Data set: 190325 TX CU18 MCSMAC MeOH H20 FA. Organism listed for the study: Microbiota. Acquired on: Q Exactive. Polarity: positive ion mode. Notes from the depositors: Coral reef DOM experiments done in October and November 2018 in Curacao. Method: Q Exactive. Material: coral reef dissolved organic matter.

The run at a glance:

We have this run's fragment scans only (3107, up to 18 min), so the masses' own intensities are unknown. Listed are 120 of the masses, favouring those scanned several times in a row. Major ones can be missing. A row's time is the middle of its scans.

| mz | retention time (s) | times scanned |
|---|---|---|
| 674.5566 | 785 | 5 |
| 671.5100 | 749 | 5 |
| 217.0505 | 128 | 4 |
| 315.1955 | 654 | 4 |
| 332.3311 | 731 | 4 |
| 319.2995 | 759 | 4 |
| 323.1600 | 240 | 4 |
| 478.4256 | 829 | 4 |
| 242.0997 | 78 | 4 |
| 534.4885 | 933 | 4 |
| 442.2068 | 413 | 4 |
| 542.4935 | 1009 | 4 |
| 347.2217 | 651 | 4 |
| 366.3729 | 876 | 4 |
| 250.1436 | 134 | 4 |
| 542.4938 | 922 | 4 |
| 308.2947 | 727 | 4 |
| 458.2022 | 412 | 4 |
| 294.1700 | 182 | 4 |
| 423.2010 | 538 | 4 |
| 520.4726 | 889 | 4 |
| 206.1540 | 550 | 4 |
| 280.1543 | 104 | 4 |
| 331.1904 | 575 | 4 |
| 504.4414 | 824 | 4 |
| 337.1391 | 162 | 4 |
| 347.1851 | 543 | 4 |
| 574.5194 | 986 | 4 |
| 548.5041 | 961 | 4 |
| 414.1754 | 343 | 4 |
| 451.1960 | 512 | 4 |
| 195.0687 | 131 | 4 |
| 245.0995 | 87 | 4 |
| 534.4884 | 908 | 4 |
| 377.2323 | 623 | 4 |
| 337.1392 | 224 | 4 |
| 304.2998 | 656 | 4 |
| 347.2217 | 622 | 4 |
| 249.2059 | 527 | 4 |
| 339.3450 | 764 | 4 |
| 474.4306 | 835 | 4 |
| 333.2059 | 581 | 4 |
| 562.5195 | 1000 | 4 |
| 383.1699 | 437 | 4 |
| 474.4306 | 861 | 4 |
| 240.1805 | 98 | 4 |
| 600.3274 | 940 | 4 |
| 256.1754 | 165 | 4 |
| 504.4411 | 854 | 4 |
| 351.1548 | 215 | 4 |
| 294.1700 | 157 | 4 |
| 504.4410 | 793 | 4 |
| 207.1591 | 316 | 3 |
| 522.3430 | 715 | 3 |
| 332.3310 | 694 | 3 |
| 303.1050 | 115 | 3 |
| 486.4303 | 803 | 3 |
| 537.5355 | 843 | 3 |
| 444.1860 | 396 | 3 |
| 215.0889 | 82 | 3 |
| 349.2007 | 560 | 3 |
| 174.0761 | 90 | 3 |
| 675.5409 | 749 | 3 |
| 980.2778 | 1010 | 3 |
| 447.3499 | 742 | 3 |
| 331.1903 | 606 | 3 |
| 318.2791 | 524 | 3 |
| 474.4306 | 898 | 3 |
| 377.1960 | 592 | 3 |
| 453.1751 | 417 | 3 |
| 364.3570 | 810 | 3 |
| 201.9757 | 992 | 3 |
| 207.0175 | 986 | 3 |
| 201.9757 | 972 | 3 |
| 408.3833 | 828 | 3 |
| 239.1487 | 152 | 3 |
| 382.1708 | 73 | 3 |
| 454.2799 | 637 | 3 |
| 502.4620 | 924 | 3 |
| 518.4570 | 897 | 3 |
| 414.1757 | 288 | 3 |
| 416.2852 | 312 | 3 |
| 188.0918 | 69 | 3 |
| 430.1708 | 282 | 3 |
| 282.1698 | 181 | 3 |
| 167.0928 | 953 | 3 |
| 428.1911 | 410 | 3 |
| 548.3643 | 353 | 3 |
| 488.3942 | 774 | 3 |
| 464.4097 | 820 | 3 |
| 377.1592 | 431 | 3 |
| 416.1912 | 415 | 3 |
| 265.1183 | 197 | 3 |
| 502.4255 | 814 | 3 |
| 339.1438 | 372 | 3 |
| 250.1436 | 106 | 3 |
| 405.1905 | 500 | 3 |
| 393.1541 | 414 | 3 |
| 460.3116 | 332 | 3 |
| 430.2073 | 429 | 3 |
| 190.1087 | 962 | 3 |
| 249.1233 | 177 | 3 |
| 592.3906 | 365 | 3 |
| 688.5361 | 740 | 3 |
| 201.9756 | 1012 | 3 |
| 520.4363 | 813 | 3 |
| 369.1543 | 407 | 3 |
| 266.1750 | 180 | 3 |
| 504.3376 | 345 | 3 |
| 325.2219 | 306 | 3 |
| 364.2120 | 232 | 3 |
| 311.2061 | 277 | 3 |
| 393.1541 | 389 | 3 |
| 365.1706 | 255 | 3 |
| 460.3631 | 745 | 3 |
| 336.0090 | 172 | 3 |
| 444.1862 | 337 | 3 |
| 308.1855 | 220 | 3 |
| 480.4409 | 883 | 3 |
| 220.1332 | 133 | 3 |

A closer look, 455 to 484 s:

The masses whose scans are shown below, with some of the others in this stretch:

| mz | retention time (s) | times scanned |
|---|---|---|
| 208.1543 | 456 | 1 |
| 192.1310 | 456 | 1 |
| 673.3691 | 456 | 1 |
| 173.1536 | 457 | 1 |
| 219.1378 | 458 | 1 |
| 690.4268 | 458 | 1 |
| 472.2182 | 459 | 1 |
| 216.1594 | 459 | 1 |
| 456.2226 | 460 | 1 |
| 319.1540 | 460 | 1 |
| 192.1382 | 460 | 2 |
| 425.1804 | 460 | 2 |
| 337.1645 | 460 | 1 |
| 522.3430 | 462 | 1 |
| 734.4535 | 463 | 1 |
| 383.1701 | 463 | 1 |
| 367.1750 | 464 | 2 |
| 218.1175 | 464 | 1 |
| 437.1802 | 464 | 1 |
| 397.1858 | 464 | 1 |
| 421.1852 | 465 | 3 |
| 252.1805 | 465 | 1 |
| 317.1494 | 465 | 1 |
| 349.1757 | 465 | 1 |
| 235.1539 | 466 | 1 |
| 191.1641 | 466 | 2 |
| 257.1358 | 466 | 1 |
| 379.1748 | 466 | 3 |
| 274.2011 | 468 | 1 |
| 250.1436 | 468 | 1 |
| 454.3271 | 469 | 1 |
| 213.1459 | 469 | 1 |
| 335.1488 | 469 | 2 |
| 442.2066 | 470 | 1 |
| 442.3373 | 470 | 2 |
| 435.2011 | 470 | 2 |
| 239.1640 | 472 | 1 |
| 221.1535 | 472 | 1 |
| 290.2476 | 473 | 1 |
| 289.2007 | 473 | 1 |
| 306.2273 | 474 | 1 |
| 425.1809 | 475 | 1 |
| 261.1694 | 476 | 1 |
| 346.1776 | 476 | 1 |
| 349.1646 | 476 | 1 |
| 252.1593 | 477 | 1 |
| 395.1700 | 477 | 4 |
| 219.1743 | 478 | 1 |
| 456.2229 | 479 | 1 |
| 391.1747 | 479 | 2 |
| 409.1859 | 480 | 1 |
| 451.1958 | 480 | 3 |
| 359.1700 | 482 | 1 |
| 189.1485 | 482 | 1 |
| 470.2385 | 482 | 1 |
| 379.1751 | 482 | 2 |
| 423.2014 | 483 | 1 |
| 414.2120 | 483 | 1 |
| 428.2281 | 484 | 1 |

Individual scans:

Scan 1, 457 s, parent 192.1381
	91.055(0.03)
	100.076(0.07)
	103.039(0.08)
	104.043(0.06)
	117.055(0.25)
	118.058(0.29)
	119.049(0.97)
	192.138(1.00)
Ion formula C12H18NO+; adduct and structure open. Confidence 1.00.
Peak formulas, by exact mass:
  100.076 C5H10NO+
  119.049 C8H7O+
  192.138 C12H18NO+ (precursor)

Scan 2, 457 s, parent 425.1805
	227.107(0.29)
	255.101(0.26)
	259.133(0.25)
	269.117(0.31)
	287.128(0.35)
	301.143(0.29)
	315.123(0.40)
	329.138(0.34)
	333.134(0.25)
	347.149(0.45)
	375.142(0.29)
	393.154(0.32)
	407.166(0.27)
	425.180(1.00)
C21H29O9+; most likely C21H28O9 as [M+H]+. No structure assigned. Confidence 0.96.
Peak formulas, by exact mass:
  227.107 C15H15O2+
  259.133 C16H19O3+
  287.128 C17H19O4+
  301.143 C18H21O4+
  315.123 C18H19O5+
  329.138 C19H21O5+
  333.134 C18H21O6+
  347.149 C19H23O6+
  393.154 C20H25O8+
  425.180 C21H29O9+ (precursor)

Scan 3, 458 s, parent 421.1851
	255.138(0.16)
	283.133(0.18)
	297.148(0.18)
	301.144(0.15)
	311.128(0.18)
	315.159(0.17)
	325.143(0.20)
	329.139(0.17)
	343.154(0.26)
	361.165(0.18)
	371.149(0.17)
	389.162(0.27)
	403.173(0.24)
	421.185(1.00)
C22H29O8+; most likely C22H28O8 as [M+H]+. No structure assigned. Confidence 0.87.
Peak formulas, by exact mass:
  255.138 C17H19O2+
  283.133 C18H19O3+
  297.148 C19H21O3+
  301.144 C18H21O4+
  311.128 C19H19O4+
  315.159 C19H23O4+
  329.139 C19H21O5+
  343.154 C20H23O5+
  361.165 C20H25O6+
  371.149 C21H23O6+
  421.185 C22H29O8+ (precursor)

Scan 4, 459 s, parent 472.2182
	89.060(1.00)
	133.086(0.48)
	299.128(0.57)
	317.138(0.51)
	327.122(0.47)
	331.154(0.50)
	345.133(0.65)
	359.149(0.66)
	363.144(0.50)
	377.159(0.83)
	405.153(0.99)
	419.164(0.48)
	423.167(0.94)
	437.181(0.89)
C22H34NO10+; most likely C22H30O10 as [M+NH4]+. No structure assigned. Confidence 0.87.
Peak formulas, by exact mass:
  89.060 C4H9O2+
  133.086 C6H13O3+
  331.154 C19H23O5+
  359.149 C20H23O6+
  363.144 C19H23O7+
  377.159 C20H25O7+
  423.167 C21H27O9+
  437.181 C22H29O9+

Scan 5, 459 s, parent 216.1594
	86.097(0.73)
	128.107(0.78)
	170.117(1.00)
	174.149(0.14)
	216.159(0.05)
C11H21NO3, seen as [M+H]+; assigned to Ethyl 3-(N-butylacetamido)propionate, CCCCN(CCC(=O)OCC)C(C)=O. Confidence 0.96. Likely class: Carboxylic acids and derivatives.
Peak formulas, by exact mass:
  86.097 C5H12N+
  128.107 C7H14NO+ from *CN(CCCC)C(C)=O
  170.117 C9H16NO2+
  174.149 C9H20NO2+
  216.159 C11H22NO3+ (precursor)
Structure candidates for C11H21NO3 [M+H]+, most likely first:
  Ethyl 3-(N-butylacetamido)propionate, CCCCN(CCC(=O)OCC)C(C)=O: 0.96
  something else: 0.04

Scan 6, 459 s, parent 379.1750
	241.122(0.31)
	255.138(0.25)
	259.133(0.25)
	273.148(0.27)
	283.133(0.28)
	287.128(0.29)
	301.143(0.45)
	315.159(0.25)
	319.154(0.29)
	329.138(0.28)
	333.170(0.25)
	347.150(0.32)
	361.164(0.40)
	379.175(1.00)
Ion formula C20H27O7+; adduct and structure open. Confidence 1.00.
Peak formulas, by exact mass:
  241.122 C16H17O2+
  255.138 C17H19O2+
  259.133 C16H19O3+
  273.148 C17H21O3+
  283.133 C18H19O3+
  287.128 C17H19O4+
  301.143 C18H21O4+
  315.159 C19H23O4+
  319.154 C18H23O5+
  329.138 C19H21O5+
  333.170 C19H25O5+
  347.150 C19H23O6+
  361.164 C20H25O6+
  379.175 C20H27O7+ (precursor)

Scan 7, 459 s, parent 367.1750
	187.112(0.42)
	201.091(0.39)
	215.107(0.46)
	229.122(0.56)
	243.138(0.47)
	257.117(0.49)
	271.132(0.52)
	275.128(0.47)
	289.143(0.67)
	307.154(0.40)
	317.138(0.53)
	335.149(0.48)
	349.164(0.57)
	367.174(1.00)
Ion formula C19H27O7+; adduct and structure open. Confidence 1.00.
Peak formulas, by exact mass:
  187.112 C13H15O+
  201.091 C13H13O2+
  215.107 C14H15O2+
  229.122 C15H17O2+
  243.138 C16H19O2+
  275.128 C16H19O4+
  307.154 C17H23O5+
  317.138 C18H21O5+
  335.149 C18H23O6+
  349.164 C19H25O6+
  367.174 C19H27O7+ (precursor)

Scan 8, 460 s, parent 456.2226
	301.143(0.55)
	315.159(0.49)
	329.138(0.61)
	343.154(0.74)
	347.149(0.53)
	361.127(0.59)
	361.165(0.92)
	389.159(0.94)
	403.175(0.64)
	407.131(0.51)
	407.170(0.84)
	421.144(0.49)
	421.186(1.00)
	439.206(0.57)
C22H34NO9+; most likely C22H30O9 as [M+NH4]+. No structure assigned.

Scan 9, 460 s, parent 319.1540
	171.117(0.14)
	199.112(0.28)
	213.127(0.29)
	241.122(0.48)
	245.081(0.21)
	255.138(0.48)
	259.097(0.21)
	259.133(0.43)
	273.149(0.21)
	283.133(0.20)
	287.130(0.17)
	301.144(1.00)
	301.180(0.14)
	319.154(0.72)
Ion formula C18H23O5+; adduct and structure open. Confidence 1.00.
Peak formulas, by exact mass:
  171.117 C13H15+
  199.112 C14H15O+
  213.127 C15H17O+
  241.122 C16H17O2+
  245.081 C14H13O4+
  255.138 C17H19O2+
  259.097 C15H15O4+
  259.133 C16H19O3+
  273.149 C17H21O3+
  283.133 C18H19O3+
  301.144 C18H21O4+
  319.154 C18H23O5+ (precursor)

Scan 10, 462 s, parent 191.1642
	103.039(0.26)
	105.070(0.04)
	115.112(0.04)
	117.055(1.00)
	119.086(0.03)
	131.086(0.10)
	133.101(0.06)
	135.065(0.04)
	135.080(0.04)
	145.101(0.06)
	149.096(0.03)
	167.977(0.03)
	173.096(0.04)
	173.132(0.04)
Ion formula probably C10H23O3+. The call may need more than this one scan. Some main peaks are unassigned, so the spectrum may be mixed.

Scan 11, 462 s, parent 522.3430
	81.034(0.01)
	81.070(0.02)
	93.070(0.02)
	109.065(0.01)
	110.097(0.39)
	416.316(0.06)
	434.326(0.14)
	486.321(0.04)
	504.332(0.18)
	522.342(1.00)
Ion formula C29H48NO7+; adduct and structure open. Confidence 0.99.
Peak formulas, by exact mass:
  93.070 C7H9+
  110.097 C7H12N+
  416.316 C26H42NO3+
  434.326 C26H44NO4+
  486.321 C29H44NO5+
  504.332 C29H46NO6+
  522.342 C29H48NO7+ (precursor)

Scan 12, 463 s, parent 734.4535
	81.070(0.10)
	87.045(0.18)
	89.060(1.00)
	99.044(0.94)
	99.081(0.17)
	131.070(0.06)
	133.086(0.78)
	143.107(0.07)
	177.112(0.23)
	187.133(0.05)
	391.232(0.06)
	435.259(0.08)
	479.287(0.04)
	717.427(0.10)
C33H68NO16+; most likely C33H64O16 as [M+NH4]+. No structure assigned. Confidence 0.97.
Peak formulas, by exact mass:
  81.070 C6H9+
  87.045 C4H7O2+
  89.060 C4H9O2+
  99.044 C5H7O2+
  99.081 C6H11O+
  131.070 C6H11O3+
  133.086 C6H13O3+
  143.107 C8H15O2+
  177.112 C8H17O4+
  187.133 C10H19O3+
  717.427 C33H65O16+

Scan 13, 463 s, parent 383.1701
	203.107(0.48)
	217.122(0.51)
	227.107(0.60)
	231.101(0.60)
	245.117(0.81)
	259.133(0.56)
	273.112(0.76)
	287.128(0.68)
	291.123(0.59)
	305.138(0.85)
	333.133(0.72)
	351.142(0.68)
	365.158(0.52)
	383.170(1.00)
C19H27O8+; most likely C19H26O8 as [M+H]+. No structure assigned. Confidence 0.94.
Peak formulas, by exact mass:
  203.107 C13H15O2+
  217.122 C14H17O2+
  231.101 C14H15O3+
  245.117 C15H17O3+
  259.133 C16H19O3+
  273.112 C16H17O4+
  287.128 C17H19O4+
  291.123 C16H19O5+
  305.138 C17H21O5+
  333.133 C18H21O6+
  383.170 C19H27O8+ (precursor)

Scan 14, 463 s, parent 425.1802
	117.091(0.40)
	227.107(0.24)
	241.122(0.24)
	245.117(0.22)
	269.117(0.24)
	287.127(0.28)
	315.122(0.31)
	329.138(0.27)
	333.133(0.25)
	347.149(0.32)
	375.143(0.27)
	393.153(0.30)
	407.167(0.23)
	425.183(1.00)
C21H29O9+; most likely C21H28O9 as [M+H]+. No structure assigned. Confidence 0.96.
Peak formulas, by exact mass:
  117.091 C6H13O2+
  227.107 C15H15O2+
  241.122 C16H17O2+
  245.117 C15H17O3+
  287.127 C17H19O4+
  315.122 C18H19O5+
  333.133 C18H21O6+
  347.149 C19H23O6+
  425.183 C21H29O9+ (precursor)

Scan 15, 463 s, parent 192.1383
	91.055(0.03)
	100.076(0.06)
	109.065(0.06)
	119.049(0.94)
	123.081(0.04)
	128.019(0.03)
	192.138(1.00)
Ion formula C12H18NO+; adduct and structure open. Confidence 1.00.
Peak formulas, by exact mass:
  100.076 C5H10NO+
  109.065 C7H9O+
  119.049 C8H7O+
  192.138 C12H18NO+ (precursor)

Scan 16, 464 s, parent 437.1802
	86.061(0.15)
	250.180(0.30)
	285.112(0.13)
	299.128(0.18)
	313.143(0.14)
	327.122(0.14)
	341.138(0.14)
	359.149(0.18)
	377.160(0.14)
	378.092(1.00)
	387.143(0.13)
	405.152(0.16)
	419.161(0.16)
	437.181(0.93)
Ion formula probably C22H29O9+.

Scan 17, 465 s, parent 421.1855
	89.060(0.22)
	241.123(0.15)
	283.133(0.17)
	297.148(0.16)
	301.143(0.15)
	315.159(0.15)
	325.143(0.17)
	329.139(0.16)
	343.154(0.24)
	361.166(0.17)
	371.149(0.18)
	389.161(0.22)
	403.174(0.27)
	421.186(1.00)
C22H29O8+; most likely C22H28O8 as [M+H]+. No structure assigned. Confidence 0.87.
Peak formulas, by exact mass:
  89.060 C4H9O2+
  241.123 C16H17O2+
  283.133 C18H19O3+
  297.148 C19H21O3+
  301.143 C18H21O4+
  315.159 C19H23O4+
  325.143 C20H21O4+
  329.139 C19H21O5+
  343.154 C20H23O5+
  361.166 C20H25O6+
  371.149 C21H23O6+
  389.161 C21H25O7+
  421.186 C22H29O8+ (precursor)

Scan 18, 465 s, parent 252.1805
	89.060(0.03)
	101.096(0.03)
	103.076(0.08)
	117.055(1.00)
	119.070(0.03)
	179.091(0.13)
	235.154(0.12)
C11H26NO5+; most likely C11H22O5 as [M+NH4]+. No structure assigned. Confidence 0.98.
Peak formulas, by exact mass:
  103.076 C5H11O2+
  117.055 C5H9O3+
  179.091 C7H15O5+
  235.154 C11H23O5+
Structure candidates for C11H22O5 [M+NH4]+, most likely first:
  methyl 2-[2-(2-butoxyethoxy)ethoxy]acetate, CCCCOCCOCCOCC(=O)OC: 0.47
  CCCCOCCOCCOC(=O)COC (in silico): 0.03
  something else: 0.50

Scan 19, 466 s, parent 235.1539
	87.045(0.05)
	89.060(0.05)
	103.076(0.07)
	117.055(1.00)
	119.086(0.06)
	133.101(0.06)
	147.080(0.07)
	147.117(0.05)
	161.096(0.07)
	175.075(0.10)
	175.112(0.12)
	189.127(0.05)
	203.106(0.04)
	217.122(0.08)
Comes out with scan 18, and together they fit one molecule, C11H22O5, as [M+NH4]+ there and [M+H]+ here. So this ion is probably C11H23O5+.
Peak formulas, by exact mass:
  87.045 C4H7O2+
  89.060 C4H9O2+
  103.076 C5H11O2+
  117.055 C5H9O3+
  119.086 C9H11+
  133.101 C10H13+
  147.080 C10H11O+

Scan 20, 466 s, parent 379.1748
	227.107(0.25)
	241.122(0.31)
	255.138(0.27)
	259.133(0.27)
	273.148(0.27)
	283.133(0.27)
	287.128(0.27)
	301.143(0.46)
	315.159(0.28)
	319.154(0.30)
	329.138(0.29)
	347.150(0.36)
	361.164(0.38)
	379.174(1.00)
C20H27O7+; most likely C20H26O7 as [M+H]+. No structure assigned. Confidence 0.89.
Peak formulas, by exact mass:
  227.107 C15H15O2+
  241.122 C16H17O2+
  255.138 C17H19O2+
  259.133 C16H19O3+
  273.148 C17H21O3+
  283.133 C18H19O3+
  287.128 C17H19O4+
  301.143 C18H21O4+
  315.159 C19H23O4+
  319.154 C18H23O5+
  329.138 C19H21O5+
  347.150 C19H23O6+
  379.174 C20H27O7+ (precursor)

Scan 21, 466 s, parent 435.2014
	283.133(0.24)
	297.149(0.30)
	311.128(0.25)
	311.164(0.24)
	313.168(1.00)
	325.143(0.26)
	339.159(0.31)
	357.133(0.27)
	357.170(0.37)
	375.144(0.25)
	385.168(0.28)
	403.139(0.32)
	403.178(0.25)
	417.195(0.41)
Ion formula probably C23H31O8+. Confidence 0.89.
Peak formulas, by exact mass:
  283.133 C18H19O3+
  297.149 C19H21O3+
  311.164 C20H23O3+
  325.143 C20H21O4+
  339.159 C21H23O4+
  357.170 C21H25O5+
  375.144 C20H23O7+

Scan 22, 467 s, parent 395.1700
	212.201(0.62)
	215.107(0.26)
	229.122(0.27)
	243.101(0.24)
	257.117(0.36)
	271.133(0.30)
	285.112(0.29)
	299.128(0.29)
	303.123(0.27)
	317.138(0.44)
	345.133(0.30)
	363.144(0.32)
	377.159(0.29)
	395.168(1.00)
Losses from the precursor: CH4O to 363.144, C6H12O6 to 215.107. No formula scored well. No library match.

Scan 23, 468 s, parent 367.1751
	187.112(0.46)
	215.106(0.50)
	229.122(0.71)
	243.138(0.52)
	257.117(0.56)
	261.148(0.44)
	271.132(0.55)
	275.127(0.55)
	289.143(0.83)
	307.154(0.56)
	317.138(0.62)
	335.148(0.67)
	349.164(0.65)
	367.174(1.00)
C19H27O7+; most likely C19H26O7 as [M+H]+. No structure assigned. Confidence 0.95.
Peak formulas, by exact mass:
  187.112 C13H15O+
  229.122 C15H17O2+
  243.138 C16H19O2+
  307.154 C17H23O5+
  367.174 C19H27O7+ (precursor)

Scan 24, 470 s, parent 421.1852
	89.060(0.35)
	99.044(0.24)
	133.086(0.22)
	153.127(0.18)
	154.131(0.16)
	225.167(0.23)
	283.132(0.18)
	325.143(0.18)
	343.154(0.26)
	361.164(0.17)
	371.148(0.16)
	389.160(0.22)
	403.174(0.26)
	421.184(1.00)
C22H29O8+; most likely C22H28O8 as [M+H]+. No structure assigned.

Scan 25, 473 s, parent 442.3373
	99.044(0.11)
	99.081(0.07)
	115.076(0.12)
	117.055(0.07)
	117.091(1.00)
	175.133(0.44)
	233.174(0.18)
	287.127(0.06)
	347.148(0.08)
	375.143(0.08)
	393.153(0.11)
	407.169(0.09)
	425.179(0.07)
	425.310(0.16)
Likely PPG (7), CC(O)COC(C)COC(C)COC(C)COC(C)COC(C)COC(C)CO (C21H44O8, [M+NH4]+). Confidence 0.70. Likely class: Organooxygen compounds.
Peak formulas, by exact mass:
  99.044 C5H7O2+
  99.081 C6H11O+
  115.076 C6H11O2+
  117.055 C5H9O3+
  117.091 C6H13O2+
  175.133 C9H19O3+
  233.174 C12H25O4+
Structure candidates for C21H44O8 [M+NH4]+, most likely first:
  PPG (7), CC(O)COC(C)COC(C)COC(C)COC(C)COC(C)COC(C)CO: 0.70
  CC(O)COCC(C)OCC(C)OCC(C)OCC(C)OCC(C)OCC(C)O: 0.04
  something else: 0.26

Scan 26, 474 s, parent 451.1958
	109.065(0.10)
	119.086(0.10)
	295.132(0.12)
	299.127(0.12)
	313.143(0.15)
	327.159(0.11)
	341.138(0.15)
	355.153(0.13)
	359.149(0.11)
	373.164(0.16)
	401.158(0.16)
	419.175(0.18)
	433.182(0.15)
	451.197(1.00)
Ion formula C23H31O9+; adduct and structure open. Confidence 0.99.
Peak formulas, by exact mass:
  109.065 C7H9O+
  119.086 C9H11+
  327.159 C20H23O4+
  359.149 C20H23O6+
  373.164 C21H25O6+
  451.197 C23H31O9+ (precursor)

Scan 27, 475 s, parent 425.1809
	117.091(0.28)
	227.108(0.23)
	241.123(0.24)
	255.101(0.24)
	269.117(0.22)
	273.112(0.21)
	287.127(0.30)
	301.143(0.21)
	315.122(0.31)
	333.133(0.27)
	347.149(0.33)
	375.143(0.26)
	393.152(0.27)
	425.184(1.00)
Ion formula C21H29O9+; adduct and structure open. Confidence 1.00.
Peak formulas, by exact mass:
  117.091 C6H13O2+
  227.108 C15H15O2+
  241.123 C16H17O2+
  315.122 C18H19O5+
  347.149 C19H23O6+
  425.184 C21H29O9+ (precursor)

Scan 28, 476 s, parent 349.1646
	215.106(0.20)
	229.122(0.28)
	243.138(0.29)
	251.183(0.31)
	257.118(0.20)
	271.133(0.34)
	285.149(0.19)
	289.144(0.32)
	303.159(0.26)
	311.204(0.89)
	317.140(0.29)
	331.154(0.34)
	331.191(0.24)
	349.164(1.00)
Ion formula C19H25O6+; adduct and structure open. Confidence 1.00.
Peak formulas, by exact mass:
  215.106 C14H15O2+
  229.122 C15H17O2+
  243.138 C16H19O2+
  257.118 C16H17O3+
  271.133 C17H19O3+
  285.149 C18H21O3+
  289.144 C17H21O4+
  303.159 C18H23O4+
  317.140 C18H21O5+
  331.154 C19H23O5+
  349.164 C19H25O6+ (precursor)

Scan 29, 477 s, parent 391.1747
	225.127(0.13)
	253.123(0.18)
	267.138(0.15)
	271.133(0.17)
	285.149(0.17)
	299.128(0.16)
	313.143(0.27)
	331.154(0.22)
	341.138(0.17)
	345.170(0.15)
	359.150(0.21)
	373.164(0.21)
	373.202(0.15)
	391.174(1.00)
Ion formula C21H27O7+; adduct and structure open. Confidence 1.00.
Peak formulas, by exact mass:
  225.127 C16H17O+
  253.123 C17H17O2+
  267.138 C18H19O2+
  271.133 C17H19O3+
  285.149 C18H21O3+
  299.128 C18H19O4+
  313.143 C19H21O4+
  331.154 C19H23O5+
  341.138 C20H21O5+
  345.170 C20H25O5+
  359.150 C20H23O6+
  373.164 C21H25O6+
  391.174 C21H27O7+ (precursor)

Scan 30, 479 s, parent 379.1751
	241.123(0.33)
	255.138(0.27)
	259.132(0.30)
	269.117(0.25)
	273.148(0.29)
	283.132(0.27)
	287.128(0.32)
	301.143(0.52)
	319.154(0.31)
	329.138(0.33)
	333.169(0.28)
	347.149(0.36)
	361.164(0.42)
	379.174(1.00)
C20H27O7+; most likely C20H26O7 as [M+H]+. No structure assigned. Confidence 0.87.
Peak formulas, by exact mass:
  241.123 C16H17O2+
  255.138 C17H19O2+
  287.128 C17H19O4+
  319.154 C18H23O5+
  333.169 C19H25O5+
  347.149 C19H23O6+
  379.174 C20H27O7+ (precursor)

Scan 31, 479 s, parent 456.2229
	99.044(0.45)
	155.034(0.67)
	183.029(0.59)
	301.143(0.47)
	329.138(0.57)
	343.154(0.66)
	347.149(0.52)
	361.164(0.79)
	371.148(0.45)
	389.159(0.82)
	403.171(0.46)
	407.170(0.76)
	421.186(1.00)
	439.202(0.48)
C22H34NO9+; most likely C22H30O9 as [M+NH4]+. No structure assigned.

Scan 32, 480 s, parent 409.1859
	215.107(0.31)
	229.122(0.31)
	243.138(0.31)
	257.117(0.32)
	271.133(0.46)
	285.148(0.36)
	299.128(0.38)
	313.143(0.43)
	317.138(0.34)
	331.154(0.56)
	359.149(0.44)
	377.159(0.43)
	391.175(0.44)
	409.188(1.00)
C21H29O8+; most likely C21H28O8 as [M+H]+. No structure assigned. Confidence 0.94.
Peak formulas, by exact mass:
  215.107 C14H15O2+
  229.122 C15H17O2+
  243.138 C16H19O2+
  257.117 C16H17O3+
  271.133 C17H19O3+
  285.148 C18H21O3+
  299.128 C18H19O4+
  313.143 C19H21O4+
  317.138 C18H21O5+
  331.154 C19H23O5+
  377.159 C20H25O7+
  409.188 C21H29O8+ (precursor)

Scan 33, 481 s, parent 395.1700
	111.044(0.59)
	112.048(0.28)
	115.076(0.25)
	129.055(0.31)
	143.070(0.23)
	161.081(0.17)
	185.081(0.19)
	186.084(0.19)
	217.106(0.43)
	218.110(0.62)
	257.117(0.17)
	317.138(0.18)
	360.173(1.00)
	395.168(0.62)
Fragments with one fitting formula: 143.070 C7H11O3+, 129.055 C6H9O3+, 115.076 C6H11O2+, 111.044 C6H7O2+. No formula scored well. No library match.

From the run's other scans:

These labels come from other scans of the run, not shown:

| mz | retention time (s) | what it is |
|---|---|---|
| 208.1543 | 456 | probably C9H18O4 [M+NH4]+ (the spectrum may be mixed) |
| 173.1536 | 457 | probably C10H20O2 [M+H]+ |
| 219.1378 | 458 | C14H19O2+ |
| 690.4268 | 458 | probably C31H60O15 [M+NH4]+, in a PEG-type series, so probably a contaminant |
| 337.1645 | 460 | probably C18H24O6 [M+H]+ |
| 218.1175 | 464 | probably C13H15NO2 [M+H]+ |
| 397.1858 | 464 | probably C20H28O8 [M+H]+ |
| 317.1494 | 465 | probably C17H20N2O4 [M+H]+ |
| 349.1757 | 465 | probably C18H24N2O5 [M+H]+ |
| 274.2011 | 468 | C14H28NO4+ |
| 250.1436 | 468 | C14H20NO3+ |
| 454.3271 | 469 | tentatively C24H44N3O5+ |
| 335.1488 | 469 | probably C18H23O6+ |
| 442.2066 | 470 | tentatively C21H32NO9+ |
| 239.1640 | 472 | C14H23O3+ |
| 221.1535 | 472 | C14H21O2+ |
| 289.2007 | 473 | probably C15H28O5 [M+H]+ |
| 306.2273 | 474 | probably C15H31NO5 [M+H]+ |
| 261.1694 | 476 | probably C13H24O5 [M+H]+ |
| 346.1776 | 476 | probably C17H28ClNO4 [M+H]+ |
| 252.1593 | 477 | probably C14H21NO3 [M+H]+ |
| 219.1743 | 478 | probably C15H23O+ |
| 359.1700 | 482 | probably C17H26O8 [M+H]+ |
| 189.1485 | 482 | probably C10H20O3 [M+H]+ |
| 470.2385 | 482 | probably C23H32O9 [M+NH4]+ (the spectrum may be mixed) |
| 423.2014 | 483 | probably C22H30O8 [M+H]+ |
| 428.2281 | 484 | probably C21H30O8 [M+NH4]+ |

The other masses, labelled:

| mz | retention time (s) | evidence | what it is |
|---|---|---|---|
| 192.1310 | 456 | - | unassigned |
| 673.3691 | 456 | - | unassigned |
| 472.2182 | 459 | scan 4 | probably C22H30O10 [M+NH4]+ |
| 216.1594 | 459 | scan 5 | Ethyl 3-(N-butylacetamido)propionate, C11H21NO3 [M+H]+ |
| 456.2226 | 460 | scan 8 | probably C22H30O9 [M+NH4]+ |
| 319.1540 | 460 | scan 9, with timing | probably [M+H-H2O]+ of the molecule that gives 337.1645 (C18H24O6) |
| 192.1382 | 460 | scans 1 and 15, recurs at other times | C12H18NO+ (perhaps background, or a peak's tail) |
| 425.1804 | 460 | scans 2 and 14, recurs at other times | probably C21H28O9 [M+H]+ (perhaps background, or a peak's tail) |
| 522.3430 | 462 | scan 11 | C29H48NO7+ |
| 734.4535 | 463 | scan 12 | probably C33H64O16 [M+NH4]+, in a PEG-type series, so probably a contaminant |
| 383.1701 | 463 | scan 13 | probably C19H26O8 [M+H]+ |
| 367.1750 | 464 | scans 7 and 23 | probably C19H26O7 [M+H]+ |
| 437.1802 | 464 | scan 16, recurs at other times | tentatively C22H29O9+ (perhaps background, or a peak's tail) |
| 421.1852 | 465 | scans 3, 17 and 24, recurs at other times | probably C22H28O8 [M+H]+ (perhaps background, or a peak's tail) |
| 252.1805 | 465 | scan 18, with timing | probably [M+NH4]+ of the molecule that gives 235.1539 (C11H22O5) |
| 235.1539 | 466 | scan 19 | probably C11H22O5 [M+H]+ |
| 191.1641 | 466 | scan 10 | tentatively C10H23O3+ (the spectrum may be mixed) |
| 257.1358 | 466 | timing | probably [M+Na]+ of the molecule that gives 235.1539 (C11H22O5) |
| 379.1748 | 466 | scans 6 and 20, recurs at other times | probably C20H26O7 [M+H]+ (perhaps background, or a peak's tail) |
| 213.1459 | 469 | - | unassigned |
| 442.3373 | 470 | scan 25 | likely PPG (7), C21H44O8 [M+NH4]+, usually a lab contaminant |
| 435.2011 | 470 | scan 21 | tentatively C23H31O8+ |
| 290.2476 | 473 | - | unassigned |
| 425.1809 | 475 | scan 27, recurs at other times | C21H29O9+ (perhaps background, or a peak's tail) |
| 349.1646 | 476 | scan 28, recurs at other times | C19H25O6+ (perhaps background, or a peak's tail) |
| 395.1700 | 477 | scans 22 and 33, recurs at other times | unassigned (perhaps background, or a peak's tail) |
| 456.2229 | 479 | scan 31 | probably C22H30O9 [M+NH4]+ |
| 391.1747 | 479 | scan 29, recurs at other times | C21H27O7+ (perhaps background, or a peak's tail) |
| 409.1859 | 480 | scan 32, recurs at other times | probably C21H28O8 [M+H]+ (perhaps background, or a peak's tail) |
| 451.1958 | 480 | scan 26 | C23H31O9+ |
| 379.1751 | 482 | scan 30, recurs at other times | probably C20H26O7 [M+H]+ (perhaps background, or a peak's tail) |
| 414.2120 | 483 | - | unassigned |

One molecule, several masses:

- At 460 s, 2 masses probably come from one molecule, C18H24O6: 337.1645 [M+H]+ and 319.1540 [M+H-H2O]+.
- At 466 s, 3 masses probably come from one molecule, C11H22O5: 235.1539 [M+H]+, 257.1358 [M+Na]+ and 252.1805 [M+NH4]+.